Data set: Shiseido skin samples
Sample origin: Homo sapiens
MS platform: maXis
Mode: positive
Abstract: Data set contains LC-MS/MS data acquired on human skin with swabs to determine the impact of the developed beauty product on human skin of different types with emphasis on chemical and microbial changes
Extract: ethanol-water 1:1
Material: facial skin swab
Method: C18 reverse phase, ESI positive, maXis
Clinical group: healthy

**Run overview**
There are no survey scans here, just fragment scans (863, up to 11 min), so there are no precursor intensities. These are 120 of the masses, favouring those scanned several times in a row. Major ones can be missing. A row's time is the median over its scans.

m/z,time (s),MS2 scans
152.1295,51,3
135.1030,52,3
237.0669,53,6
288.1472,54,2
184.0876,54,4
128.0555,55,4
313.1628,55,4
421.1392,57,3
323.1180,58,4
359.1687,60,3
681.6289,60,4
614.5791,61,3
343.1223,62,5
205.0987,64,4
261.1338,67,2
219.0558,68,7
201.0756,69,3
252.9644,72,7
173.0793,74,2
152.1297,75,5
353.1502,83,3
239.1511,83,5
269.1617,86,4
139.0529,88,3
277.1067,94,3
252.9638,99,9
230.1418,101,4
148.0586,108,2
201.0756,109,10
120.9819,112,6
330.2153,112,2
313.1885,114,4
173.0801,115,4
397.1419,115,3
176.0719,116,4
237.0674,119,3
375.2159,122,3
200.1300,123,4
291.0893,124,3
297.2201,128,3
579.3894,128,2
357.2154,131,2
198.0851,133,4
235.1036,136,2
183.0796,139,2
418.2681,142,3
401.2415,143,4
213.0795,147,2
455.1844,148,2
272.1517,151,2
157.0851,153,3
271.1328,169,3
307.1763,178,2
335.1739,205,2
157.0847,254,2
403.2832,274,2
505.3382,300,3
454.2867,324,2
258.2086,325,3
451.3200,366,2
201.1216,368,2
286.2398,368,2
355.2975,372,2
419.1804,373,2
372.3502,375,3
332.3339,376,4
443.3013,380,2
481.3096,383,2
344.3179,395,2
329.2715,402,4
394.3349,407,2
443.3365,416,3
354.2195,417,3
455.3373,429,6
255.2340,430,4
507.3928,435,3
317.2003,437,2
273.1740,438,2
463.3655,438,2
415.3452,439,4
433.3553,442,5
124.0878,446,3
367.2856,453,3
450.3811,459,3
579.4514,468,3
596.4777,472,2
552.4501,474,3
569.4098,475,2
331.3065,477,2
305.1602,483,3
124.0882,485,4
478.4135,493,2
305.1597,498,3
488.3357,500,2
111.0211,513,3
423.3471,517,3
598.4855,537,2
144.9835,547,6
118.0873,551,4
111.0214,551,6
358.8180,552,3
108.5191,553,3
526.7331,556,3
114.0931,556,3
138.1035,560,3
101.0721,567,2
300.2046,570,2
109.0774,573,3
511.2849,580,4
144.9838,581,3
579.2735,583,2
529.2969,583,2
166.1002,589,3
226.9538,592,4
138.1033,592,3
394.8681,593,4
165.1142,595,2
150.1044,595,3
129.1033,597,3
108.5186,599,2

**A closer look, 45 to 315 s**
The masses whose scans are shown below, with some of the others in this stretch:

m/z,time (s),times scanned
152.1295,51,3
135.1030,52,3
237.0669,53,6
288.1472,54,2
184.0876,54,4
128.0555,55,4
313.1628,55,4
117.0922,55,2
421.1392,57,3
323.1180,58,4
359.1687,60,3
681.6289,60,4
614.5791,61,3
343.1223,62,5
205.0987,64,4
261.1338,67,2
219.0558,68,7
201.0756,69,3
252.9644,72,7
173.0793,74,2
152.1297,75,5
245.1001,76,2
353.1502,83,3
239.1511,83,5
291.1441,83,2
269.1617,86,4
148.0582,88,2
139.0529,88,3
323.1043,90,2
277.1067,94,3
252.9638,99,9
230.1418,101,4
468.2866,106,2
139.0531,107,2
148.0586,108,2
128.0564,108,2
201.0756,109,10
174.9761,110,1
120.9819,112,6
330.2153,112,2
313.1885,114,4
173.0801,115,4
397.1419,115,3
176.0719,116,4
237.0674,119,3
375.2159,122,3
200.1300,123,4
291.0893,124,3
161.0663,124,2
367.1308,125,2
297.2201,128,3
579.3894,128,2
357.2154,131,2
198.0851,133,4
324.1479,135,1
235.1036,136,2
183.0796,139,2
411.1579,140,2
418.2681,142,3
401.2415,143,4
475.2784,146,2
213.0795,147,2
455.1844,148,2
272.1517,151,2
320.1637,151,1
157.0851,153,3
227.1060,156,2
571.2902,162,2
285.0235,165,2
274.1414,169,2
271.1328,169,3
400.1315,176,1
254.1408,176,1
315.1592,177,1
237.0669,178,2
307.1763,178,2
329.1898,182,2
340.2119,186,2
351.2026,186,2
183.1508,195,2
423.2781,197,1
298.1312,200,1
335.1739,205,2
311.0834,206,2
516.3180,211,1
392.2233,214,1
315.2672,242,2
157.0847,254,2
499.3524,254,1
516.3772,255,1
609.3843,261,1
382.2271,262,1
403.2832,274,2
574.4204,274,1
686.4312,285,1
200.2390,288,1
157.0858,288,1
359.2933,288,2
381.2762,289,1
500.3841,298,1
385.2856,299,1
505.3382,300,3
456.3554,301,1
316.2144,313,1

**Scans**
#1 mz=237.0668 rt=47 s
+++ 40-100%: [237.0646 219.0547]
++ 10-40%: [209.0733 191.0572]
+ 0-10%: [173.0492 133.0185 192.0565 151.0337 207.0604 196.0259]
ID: Likely formula C14H8N2O2 ([M+H]+, ion C14H9N2O2+). A better scan would help confirm this.
Assigned peaks: 209.0733: C13H9N2O+; 237.0646: C14H9N2O2+ (precursor)
Structure candidates for C14H8N2O2 [M+H]+, most likely first: O=c1[nH]c2cc3c4c(cccc4c2[nH]c1=O)C=C3 (22%); O=c1ccc2nc(O)cc3c4ccccc4n1c23 (9%); O=c1cccc(C#CC#Cc2cccc(=O)[nH]2)[nH]1 (7%); none of these (62%)

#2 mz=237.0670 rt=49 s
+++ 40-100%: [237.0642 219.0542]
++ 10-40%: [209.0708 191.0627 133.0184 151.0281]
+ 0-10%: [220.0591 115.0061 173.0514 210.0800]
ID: Likely formula C14H8N2O2 ([M+H]+, ion C14H9N2O2+). A better scan would help confirm this.
Assigned peaks: 191.0627: C13H7N2+; 209.0708: C13H9N2O+; 237.0642: C14H9N2O2+ (precursor)
Structure candidates for C14H8N2O2 [M+H]+, most likely first: O=c1[nH]c2cc3c4c(cccc4c2[nH]c1=O)C=C3 (22%); O=c1ccc2nc(O)cc3c4ccccc4n1c23 (9%); O=c1cccc(C#CC#Cc2cccc(=O)[nH]2)[nH]1 (7%); none of these (62%)

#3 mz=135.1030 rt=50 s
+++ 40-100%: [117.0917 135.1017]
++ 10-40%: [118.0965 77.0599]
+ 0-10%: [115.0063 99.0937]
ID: Likely formula C6H14O3 ([M+H]+, ion C6H15O3+). Likely class: Organooxygen compounds. A better scan would help confirm this.
Assigned peaks: 77.0599: C3H9O2+; 117.0917: C6H13O2+; 135.1017: C6H15O3+ (precursor)

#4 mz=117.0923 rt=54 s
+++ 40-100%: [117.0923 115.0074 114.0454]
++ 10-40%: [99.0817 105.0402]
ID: The ion is C6H13O2+. A better scan would help confirm this.

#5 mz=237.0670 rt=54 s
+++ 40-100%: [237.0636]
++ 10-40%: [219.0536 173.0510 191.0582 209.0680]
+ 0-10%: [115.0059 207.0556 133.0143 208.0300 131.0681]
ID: Tentative composition C14H9N2O2+. A better scan would help confirm this.

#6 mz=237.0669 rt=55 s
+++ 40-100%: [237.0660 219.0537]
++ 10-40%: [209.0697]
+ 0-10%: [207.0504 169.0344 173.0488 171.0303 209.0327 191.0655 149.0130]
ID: Tentative composition C14H9N2O2+. A better scan would help confirm this.
Assigned peaks: 209.0697: C13H9N2O+; 237.0660: C14H9N2O2+ (precursor)

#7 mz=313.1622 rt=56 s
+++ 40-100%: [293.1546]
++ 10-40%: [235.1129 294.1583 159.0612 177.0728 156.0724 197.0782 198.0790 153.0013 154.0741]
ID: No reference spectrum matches. No confident formula. Precursor loses HF to 293.1546, C6H6 to 235.1129.

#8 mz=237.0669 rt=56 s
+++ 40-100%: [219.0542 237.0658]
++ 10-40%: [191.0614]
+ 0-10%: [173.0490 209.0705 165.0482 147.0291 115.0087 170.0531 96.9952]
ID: Likely formula C14H8N2O2 ([M+H]+, ion C14H9N2O2+). A better scan would help confirm this.
Assigned peaks: 191.0614: C13H7N2+; 209.0705: C13H9N2O+; 237.0658: C14H9N2O2+ (precursor)
Structure candidates for C14H8N2O2 [M+H]+, most likely first: O=c1[nH]c2cc3c4c(cccc4c2[nH]c1=O)C=C3 (22%); O=c1ccc2nc(O)cc3c4ccccc4n1c23 (9%); O=c1cccc(C#CC#Cc2cccc(=O)[nH]2)[nH]1 (7%); none of these (62%)

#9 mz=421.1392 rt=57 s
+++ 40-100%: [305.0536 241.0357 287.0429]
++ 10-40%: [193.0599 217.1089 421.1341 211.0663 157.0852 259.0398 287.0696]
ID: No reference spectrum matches. Candidate ion formulas, none certain: C15H25N4O8S+, score 0.08.

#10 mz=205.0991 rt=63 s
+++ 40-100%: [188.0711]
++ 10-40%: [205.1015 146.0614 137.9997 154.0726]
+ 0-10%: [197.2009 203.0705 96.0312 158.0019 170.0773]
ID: [M+H]+ of C11H12N2O2; best candidate, uncertain: Tryptophan, NC(Cc1c[nH]c2ccccc12)C(=O)O.
Assigned peaks: 146.0614: C9H8NO+; 188.0711: C11H10NO2+
Structure candidates for C11H12N2O2 [M+H]+, most likely first: Tryptophan, NC(Cc1c[nH]c2ccccc12)C(=O)O (52%); none of these (48%)

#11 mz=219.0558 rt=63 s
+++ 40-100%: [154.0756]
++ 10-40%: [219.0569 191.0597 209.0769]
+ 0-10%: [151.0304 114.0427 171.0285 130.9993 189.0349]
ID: Tentative composition C14H7N2O+. Another ion of the same compound would help confirm this. Much of the strong signal is not assigned to this ion.

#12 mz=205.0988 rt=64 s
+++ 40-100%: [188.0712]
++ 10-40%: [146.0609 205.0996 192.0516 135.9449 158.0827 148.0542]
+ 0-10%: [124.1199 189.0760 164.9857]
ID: Likely Tryptophan, NC(Cc1c[nH]c2ccccc12)C(=O)O (C11H12N2O2, [M+H]+). Likely class: Indoles and derivatives.
Assigned peaks: 146.0609: C9H8NO+; 188.0712: C11H10NO2+; 205.0996: C11H13N2O2+ (precursor)
Structure candidates for C11H12N2O2 [M+H]+, most likely first: Tryptophan, NC(Cc1c[nH]c2ccccc12)C(=O)O (80%); none of these (20%)

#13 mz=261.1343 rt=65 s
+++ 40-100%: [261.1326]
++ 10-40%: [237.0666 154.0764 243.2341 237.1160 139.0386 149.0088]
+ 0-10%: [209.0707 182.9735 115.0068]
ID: Tentative composition C10H22NaO6+. Another ion of the same compound would help confirm this.

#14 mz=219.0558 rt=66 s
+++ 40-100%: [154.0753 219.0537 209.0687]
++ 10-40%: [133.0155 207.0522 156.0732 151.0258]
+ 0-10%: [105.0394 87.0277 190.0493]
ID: Likely calcium adduct ion: CaC7H15O5+. A better scan would help confirm this.

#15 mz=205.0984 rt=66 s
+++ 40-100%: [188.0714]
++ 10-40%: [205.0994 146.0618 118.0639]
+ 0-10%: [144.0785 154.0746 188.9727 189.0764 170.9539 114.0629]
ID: Likely Tryptophan, NC(Cc1c[nH]c2ccccc12)C(=O)O (C11H12N2O2, [M+H]+). Likely class: Indoles and derivatives.
Assigned peaks: 118.0639: C8H8N+ (piece *c1c[nH]c2ccccc12); 146.0618: C9H8NO+; 188.0714: C11H10NO2+; 205.0994: C11H13N2O2+ (precursor)
Structure candidates for C11H12N2O2 [M+H]+, most likely first: Tryptophan, NC(Cc1c[nH]c2ccccc12)C(=O)O (80%); none of these (20%)

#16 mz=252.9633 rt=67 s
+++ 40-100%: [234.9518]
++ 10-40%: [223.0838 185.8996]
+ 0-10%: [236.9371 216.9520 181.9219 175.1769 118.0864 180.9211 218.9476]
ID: Likely inorganic or metal-containing ion. A better scan would help confirm this.

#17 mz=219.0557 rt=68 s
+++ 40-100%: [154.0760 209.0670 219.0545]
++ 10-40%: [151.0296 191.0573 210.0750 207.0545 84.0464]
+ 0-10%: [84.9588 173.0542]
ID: Likely calcium adduct ion: CaC7H15O5+. A better scan would help confirm this.

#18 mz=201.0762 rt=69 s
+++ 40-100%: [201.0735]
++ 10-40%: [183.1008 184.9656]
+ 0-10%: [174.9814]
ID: Likely inorganic or metal-containing ion. A better scan would help confirm this.

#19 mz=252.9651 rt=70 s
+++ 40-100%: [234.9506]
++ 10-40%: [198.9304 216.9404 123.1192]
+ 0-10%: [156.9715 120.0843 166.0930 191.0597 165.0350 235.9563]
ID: Likely inorganic or metal-containing ion.

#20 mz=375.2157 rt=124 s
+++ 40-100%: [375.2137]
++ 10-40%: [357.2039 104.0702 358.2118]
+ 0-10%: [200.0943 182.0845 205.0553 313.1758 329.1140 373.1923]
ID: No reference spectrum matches. No confident formula. Precursor loses H2O to 357.2039. Low-mass fragments fit 104.0702 C4H10NO2+.

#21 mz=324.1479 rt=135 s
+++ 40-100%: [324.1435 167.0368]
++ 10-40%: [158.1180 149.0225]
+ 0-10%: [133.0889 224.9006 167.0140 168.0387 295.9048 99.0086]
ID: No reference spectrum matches. No confident formula. Low-mass fragments fit 99.0086 C4H3O3+.

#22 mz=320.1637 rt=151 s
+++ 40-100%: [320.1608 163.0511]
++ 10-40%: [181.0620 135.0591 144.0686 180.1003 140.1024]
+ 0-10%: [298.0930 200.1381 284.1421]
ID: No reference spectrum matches. Candidate ion formulas, none certain: C13H26N3O4S+, score 0.12. Precursor loses 2 H2O to 284.1421, C6H12O6 to 140.1024.

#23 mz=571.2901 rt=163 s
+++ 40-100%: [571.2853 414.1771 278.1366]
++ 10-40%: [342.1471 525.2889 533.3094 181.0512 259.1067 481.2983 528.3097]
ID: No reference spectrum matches. No confident formula. Precursor loses CH2O2 to 525.2889.

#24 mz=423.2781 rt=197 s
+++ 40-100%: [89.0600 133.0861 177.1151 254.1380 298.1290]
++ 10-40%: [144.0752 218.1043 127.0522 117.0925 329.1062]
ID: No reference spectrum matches. No confident formula. Low-mass fragments fit 144.0752 C5H10N3O2+, 89.0600 C4H9O2+.

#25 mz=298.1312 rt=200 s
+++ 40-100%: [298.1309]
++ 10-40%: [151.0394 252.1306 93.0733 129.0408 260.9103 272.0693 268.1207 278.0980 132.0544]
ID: Tentative composition C14H20NO6+. A better scan would help confirm this.

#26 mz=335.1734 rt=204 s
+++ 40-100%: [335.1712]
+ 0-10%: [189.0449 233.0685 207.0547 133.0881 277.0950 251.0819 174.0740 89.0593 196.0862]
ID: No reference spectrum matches. No confident formula. Low-mass fragments fit 89.0593 C4H9O2+.

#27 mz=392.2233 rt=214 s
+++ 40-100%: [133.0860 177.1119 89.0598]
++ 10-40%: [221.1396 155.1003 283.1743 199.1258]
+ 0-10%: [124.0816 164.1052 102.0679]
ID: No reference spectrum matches. No confident formula. Low-mass fragments fit 89.0598 C4H9O2+.

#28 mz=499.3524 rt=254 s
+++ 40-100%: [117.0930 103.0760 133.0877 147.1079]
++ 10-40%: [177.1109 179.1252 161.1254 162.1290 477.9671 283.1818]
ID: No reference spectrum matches. No confident formula. Low-mass fragments fit 117.0930 C6H13O2+.

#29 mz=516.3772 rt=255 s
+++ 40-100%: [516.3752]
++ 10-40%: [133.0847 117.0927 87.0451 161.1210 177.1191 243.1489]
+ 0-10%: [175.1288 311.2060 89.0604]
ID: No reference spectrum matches. No confident formula. Low-mass fragments fit 89.0604 C4H9O2+, 87.0451 C4H7O2+.

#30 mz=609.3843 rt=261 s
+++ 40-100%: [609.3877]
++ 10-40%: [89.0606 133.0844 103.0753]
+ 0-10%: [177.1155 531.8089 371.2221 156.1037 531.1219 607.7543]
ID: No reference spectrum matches. No confident formula. Low-mass fragments fit 156.1037 C8H14NO2+, 89.0606 C4H9O2+.

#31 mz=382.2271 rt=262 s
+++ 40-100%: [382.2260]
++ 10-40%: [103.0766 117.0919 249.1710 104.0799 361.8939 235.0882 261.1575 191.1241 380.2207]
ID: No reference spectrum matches. No confident formula.

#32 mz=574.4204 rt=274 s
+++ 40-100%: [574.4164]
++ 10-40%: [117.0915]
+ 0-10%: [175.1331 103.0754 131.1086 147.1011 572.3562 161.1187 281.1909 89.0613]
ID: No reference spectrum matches. No confident formula. Low-mass fragments fit 131.1086 C7H15O2+, 89.0613 C4H9O2+.

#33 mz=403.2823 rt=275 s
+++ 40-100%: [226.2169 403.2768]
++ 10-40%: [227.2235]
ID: Tentatively CCCCCCCCCCCC(=O)NCCN(CCOCC(=O)O)CC(=O)O or a related isomer (C20H38N2O6, [M+H]+).
Assigned peaks: 226.2169: C14H28NO+; 403.2768: C20H39N2O6+ (precursor)

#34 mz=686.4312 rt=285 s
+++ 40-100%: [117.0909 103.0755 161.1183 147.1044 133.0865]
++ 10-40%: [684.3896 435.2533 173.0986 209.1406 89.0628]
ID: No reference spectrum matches. No confident formula.

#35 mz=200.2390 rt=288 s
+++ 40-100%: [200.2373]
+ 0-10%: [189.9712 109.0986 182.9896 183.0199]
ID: Tentative composition C13H30N+. A better scan would help confirm this.

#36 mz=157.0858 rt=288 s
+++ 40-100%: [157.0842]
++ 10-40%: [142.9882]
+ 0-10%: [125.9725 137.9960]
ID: Likely inorganic or metal-containing ion. A better scan would help confirm this.

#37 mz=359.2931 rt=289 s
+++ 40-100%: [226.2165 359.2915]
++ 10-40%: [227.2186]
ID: The ion is C19H39N2O4+. A better scan would help confirm this.
Assigned peaks: 226.2165: C14H28NO+; 359.2915: C19H39N2O4+ (precursor)
Structure candidates for C19H38N2O4 [M+H]+, most likely first: CCCCCCCCCCCC(=O)NCCN(CCO)CCC(=O)O (7%); CCCCCCCCCCCC(=O)NCCN(CCO)C(C)C(=O)O (3%); none of these (90%)

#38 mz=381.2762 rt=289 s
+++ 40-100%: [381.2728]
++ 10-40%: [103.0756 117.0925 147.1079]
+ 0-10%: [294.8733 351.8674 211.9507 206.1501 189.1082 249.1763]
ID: Tentative composition C19H38N2NaO4+. Another ion of the same compound would help confirm this.
Assigned peaks: 103.0756: C5H11O2+; 117.0925: C6H13O2+; 206.1501: C11H21NNaO+; 381.2728: C19H38N2NaO4+ (precursor)

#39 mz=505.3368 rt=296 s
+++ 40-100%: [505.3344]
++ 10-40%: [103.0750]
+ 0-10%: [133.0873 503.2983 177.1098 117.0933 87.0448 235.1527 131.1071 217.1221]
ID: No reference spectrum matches. No confident formula. Low-mass fragments fit 87.0448 C4H7O2+.

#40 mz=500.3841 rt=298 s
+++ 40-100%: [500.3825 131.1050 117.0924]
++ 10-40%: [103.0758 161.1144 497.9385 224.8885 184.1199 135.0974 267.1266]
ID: Tentative composition C24H54NO9+. The call may need more than this one scan.

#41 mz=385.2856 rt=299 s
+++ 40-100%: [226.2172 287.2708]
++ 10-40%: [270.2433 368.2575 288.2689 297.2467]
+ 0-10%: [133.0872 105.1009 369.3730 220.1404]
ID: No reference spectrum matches. Candidate ion formulas, none certain: C24H37N2O2+, score 0.70. If right, neutral C24H36N2O2, [M+H]+. Under C24H37N2O2+: assigned ions: 368.2575 C24H34NO2+, 288.2689 C20H34N+, 270.2433 C16H32NO2+, 226.2172 C14H28NO+, 105.1009 C4H13N2O+. Precursor loses NH3 to 368.2575.

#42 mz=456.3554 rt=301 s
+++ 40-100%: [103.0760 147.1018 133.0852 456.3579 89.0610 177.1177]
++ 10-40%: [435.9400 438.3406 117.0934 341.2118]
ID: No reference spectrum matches. No confident formula. Low-mass fragments fit 89.0610 C4H9O2+.

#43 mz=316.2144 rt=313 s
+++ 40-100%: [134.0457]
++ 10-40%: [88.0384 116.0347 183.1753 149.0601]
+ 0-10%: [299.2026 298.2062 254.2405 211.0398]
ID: Tentative composition C16H30NO5+.
Assigned peaks: 88.0384: C3H6NO2+; 116.0347: C4H6NO3+; 134.0457: C4H8NO4+; 149.0601: C9H9O2+; 183.1753: C12H23O+

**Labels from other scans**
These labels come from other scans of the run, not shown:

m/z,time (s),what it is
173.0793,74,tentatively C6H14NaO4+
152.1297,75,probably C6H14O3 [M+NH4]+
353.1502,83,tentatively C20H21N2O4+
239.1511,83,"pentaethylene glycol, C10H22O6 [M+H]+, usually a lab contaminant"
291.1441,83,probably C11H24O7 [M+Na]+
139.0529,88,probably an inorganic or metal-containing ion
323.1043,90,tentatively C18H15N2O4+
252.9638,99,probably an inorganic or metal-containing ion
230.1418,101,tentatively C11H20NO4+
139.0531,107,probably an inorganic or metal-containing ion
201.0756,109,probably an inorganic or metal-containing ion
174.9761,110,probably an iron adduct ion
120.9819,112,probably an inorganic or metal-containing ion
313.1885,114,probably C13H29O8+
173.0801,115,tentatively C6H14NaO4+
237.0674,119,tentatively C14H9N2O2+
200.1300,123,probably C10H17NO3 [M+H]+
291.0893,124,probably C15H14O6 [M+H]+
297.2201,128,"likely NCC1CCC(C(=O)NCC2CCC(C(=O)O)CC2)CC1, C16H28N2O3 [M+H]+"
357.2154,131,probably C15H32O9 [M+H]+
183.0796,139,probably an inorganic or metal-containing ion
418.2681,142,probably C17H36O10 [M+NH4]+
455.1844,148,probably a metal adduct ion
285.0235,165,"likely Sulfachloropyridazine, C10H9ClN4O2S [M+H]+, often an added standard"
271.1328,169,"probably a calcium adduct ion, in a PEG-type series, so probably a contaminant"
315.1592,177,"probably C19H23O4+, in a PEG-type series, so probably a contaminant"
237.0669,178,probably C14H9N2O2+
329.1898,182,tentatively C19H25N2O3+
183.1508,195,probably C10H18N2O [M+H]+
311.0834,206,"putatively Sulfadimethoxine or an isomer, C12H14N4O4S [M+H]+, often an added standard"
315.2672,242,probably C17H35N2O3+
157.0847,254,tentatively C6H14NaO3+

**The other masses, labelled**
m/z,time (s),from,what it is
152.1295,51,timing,probably [M+NH4]+ of the molecule that gives 135.1030 (C6H14O3)
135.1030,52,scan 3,probably C6H14O3 [M+H]+
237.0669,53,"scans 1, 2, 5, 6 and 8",probably C14H8N2O2 [M+H]+
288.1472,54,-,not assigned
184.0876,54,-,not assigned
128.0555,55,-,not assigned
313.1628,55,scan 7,not assigned
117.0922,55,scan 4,probably C6H13O2+
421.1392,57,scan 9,not assigned
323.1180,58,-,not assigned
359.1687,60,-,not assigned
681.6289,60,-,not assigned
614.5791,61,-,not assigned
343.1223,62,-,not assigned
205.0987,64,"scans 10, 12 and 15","likely Tryptophan, C11H12N2O2 [M+H]+"
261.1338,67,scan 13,tentatively C10H22NaO6+
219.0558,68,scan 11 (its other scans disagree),tentatively C14H7N2O+ (the spectrum may be mixed)
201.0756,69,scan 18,probably an inorganic or metal-containing ion
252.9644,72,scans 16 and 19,probably an inorganic or metal-containing ion
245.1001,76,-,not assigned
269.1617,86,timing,probably [M+H]+ of the molecule that gives 291.1441 (C11H24O7)
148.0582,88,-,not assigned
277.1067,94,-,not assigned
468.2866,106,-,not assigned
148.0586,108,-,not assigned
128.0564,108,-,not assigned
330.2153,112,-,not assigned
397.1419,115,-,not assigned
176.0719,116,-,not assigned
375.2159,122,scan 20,not assigned
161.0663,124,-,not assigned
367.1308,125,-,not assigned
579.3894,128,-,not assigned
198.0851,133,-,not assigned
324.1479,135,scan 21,not assigned
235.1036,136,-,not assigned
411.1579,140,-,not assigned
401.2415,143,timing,probably [M+H]+ of the molecule that gives 418.2681 (C17H36O10)
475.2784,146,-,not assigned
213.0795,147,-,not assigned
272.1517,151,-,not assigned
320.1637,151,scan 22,not assigned
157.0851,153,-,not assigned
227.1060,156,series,"probably an ethoxylated polymer, in a series 44.026 Da apart in neutral mass"
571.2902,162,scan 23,not assigned
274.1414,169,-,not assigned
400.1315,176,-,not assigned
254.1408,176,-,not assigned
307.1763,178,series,"probably an ethoxylated polymer, in a series 44.026 Da apart in neutral mass"
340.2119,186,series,"probably an ethoxylated polymer, in a series 44.026 Da apart in neutral mass"
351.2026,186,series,"probably an ethoxylated polymer, in a series 44.026 Da apart in neutral mass"
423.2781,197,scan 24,not assigned
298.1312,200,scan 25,tentatively C14H20NO6+
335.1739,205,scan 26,not assigned
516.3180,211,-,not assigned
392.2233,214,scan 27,not assigned
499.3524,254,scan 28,not assigned
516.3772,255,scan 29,not assigned
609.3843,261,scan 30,not assigned
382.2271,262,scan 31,not assigned
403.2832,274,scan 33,"tentatively CCCCCCCCCCCC(=O)NCCN(CCOCC(=O)O)CC(=O)O or an isomer, C20H38N2O6 [M+H]+, usually a lab contaminant"
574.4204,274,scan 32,not assigned
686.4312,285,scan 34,not assigned
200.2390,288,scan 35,tentatively C13H30N+
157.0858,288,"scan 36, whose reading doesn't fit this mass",not assigned
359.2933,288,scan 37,probably C19H39N2O4+
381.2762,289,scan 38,tentatively C19H38N2NaO4+
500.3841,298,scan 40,tentatively C24H54NO9+
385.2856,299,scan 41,not assigned
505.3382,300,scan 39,not assigned
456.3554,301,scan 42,not assigned
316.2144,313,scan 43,tentatively C16H30NO5+

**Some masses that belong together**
- At 52 s, 2 masses probably come from one molecule, C6H14O3: 135.1030 [M+H]+ and 152.1295 [M+NH4]+.
- At 83 s, 2 masses probably come from one molecule, C11H24O7: 291.1441 [M+Na]+ and 269.1617 [M+H]+.
- At 142 s, 2 masses probably come from one molecule, C17H36O10: 418.2681 [M+NH4]+ and 401.2415 [M+H]+.